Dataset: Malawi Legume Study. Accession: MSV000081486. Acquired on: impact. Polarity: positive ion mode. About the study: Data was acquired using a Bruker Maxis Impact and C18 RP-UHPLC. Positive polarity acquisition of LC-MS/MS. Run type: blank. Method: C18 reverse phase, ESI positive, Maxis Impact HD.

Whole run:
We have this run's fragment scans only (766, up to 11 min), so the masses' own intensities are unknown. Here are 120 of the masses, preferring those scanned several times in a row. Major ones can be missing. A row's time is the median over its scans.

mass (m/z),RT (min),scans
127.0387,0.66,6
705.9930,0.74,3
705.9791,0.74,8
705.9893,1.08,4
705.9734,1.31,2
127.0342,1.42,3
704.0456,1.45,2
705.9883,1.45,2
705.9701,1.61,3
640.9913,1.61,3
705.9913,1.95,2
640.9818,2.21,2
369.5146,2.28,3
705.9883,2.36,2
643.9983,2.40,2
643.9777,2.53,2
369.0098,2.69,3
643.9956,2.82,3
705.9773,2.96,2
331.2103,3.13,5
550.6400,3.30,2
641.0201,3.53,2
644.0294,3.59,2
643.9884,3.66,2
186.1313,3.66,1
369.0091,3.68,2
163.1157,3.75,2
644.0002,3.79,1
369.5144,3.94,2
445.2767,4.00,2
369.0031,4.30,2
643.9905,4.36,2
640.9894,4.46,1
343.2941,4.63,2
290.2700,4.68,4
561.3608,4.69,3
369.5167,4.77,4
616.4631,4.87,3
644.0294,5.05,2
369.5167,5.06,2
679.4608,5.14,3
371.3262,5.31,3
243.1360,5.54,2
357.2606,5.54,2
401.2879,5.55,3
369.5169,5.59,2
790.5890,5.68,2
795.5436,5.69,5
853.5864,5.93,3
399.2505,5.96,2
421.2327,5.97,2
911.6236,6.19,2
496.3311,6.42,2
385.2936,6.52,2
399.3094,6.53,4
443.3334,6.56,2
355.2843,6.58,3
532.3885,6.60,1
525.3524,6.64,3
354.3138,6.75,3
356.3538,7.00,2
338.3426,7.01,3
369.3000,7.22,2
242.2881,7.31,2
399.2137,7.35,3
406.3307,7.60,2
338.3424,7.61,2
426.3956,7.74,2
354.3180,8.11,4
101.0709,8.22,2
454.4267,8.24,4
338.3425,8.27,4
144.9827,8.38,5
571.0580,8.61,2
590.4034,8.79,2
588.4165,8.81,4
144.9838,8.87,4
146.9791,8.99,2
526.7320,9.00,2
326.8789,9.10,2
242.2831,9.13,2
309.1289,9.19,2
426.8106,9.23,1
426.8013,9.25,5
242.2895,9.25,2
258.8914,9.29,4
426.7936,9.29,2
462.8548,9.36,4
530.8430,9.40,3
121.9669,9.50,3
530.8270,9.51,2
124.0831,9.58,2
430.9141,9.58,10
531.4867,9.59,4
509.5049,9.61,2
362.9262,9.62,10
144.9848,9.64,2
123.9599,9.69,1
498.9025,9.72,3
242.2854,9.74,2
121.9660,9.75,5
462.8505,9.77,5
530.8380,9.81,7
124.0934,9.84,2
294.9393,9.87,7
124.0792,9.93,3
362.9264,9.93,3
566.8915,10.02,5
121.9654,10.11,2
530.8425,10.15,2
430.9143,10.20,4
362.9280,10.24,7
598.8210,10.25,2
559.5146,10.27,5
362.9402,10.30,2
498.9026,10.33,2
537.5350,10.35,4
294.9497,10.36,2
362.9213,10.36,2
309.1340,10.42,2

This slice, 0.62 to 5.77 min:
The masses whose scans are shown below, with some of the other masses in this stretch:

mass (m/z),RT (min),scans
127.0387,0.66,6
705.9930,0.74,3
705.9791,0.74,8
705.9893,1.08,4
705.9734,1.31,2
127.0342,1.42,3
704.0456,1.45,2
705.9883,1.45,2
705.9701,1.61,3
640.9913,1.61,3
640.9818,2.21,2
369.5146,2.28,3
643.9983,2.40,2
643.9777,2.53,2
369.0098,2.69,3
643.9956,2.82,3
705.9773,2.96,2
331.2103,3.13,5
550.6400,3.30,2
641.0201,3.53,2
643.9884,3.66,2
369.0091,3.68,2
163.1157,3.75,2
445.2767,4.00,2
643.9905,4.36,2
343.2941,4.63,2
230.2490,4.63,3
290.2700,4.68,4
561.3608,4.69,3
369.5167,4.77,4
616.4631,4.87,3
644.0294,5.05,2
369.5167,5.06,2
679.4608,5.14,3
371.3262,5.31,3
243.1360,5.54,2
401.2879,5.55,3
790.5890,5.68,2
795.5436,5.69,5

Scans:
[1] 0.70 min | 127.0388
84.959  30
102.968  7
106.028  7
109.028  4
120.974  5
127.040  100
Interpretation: Best ion formula, uncertain: C6H7O3+.

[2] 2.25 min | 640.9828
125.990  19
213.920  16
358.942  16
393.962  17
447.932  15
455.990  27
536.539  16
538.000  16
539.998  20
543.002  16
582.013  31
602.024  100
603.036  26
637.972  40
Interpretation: Neutral losses: H3PO4 to 543.002. No confident formula. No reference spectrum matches.

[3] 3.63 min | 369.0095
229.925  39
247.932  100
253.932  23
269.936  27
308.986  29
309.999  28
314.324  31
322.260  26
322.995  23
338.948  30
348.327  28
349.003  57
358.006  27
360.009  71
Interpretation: Neutral losses: HF to 349.003, C2H4O2 to 308.986. No confident formula. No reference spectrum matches.

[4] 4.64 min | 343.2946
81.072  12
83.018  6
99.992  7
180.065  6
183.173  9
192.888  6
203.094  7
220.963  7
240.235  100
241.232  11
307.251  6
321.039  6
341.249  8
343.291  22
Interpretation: Composition C19H39N2O3+; not identified further. This scan alone may not settle the call. Much of the strong signal is not assigned to this ion.

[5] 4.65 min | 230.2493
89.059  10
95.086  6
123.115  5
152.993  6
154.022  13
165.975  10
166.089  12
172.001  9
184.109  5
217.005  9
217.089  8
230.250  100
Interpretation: Best ion formula, uncertain: C14H32NO+. This scan alone may not settle the call.

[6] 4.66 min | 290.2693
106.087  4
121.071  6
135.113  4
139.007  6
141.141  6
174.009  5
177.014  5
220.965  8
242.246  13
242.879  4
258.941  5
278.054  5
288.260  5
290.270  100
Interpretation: Best ion formula, uncertain: C16H36NO3+.

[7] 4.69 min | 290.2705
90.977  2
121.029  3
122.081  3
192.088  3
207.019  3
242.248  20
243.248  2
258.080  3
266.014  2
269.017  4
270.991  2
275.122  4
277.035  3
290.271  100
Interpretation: Best ion formula, uncertain: C16H36NO3+. This scan alone may not settle the call.

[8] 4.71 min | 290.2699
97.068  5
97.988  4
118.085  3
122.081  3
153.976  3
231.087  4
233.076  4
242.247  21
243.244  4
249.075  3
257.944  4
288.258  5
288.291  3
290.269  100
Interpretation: Best ion formula, uncertain: C16H36NO3+. This scan alone may not settle the call.

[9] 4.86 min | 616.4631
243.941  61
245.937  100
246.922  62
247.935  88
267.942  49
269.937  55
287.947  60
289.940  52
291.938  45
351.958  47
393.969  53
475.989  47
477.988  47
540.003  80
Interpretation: Best ion formula, uncertain: C30H66NO11+. This scan alone may not settle the call. Much of the strong signal is not assigned to this ion.

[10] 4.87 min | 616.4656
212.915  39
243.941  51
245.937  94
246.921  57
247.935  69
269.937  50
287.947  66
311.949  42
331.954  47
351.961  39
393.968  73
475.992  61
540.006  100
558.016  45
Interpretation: Best ion formula, uncertain: C30H66NO11+. This scan alone may not settle the call. Much of the strong signal is not assigned to this ion.

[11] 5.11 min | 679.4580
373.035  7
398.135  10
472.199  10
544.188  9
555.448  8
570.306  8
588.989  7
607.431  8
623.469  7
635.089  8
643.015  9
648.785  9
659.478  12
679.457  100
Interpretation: Best ion formula, uncertain: C33H68NaO12+. Another ion of the same compound would help confirm this.

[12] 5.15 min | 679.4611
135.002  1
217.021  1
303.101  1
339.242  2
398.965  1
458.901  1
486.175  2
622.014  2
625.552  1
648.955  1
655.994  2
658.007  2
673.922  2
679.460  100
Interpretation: Best ion formula, uncertain: C33H68NaO12+. Another ion of the same compound would help confirm this.

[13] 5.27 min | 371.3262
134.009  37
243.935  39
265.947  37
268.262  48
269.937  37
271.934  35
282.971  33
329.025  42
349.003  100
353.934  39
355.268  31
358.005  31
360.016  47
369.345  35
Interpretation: Best ion formula, uncertain: C21H43N2O3+. This scan alone may not settle the call. Much of the strong signal is not assigned to this ion.

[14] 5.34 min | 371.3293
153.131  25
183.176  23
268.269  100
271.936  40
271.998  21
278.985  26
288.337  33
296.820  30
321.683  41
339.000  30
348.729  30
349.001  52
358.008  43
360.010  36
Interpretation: Best ion formula, uncertain: C21H43N2O3+. This scan alone may not settle the call. Much of the strong signal is not assigned to this ion.

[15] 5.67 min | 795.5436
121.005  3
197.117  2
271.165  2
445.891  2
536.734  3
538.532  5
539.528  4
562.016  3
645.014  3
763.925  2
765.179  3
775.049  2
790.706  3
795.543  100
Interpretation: Best ion formula, uncertain: C39H80NaO14+. Another ion of the same compound would help confirm this.

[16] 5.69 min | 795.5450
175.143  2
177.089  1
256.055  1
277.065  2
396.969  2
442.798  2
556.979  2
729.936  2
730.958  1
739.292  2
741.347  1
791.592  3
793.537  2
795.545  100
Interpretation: Best ion formula, uncertain: C39H80NaO14+. Another ion of the same compound would help confirm this.

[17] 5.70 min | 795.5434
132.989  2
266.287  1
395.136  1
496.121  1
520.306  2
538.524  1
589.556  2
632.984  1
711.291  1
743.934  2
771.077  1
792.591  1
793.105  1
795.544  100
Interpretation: Best ion formula, uncertain: C39H80NaO14+. Another ion of the same compound would help confirm this.

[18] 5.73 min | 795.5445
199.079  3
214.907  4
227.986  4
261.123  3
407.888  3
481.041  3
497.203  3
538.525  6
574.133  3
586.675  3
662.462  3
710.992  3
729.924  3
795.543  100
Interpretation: Best ion formula, uncertain: C39H80NaO14+. Another ion of the same compound would help confirm this.

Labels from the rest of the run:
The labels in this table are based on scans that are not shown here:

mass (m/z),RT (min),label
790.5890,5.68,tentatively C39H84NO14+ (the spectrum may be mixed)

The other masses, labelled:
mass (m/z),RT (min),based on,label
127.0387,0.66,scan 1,tentatively C6H7O3+
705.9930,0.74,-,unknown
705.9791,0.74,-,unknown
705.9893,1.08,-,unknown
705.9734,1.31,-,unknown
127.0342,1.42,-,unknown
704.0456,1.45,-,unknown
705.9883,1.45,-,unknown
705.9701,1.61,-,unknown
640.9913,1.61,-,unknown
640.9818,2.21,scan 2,unknown
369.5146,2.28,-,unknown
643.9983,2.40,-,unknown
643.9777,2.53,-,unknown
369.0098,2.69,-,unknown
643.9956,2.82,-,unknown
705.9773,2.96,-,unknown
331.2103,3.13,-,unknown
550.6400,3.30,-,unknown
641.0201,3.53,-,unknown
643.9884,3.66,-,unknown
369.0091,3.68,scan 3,unknown
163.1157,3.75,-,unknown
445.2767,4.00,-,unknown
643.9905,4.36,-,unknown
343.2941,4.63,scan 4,probably C19H39N2O3+ (the spectrum may be mixed)
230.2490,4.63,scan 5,tentatively C14H32NO+
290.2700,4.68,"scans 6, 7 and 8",tentatively C16H36NO3+
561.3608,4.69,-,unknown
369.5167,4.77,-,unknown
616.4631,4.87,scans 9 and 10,tentatively C30H66NO11+ (the spectrum may be mixed)
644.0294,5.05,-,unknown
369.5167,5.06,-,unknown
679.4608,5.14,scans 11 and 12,tentatively C33H68NaO12+
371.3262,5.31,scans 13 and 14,tentatively C21H43N2O3+ (the spectrum may be mixed)
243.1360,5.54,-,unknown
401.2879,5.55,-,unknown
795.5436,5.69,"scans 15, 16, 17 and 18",tentatively C39H80NaO14+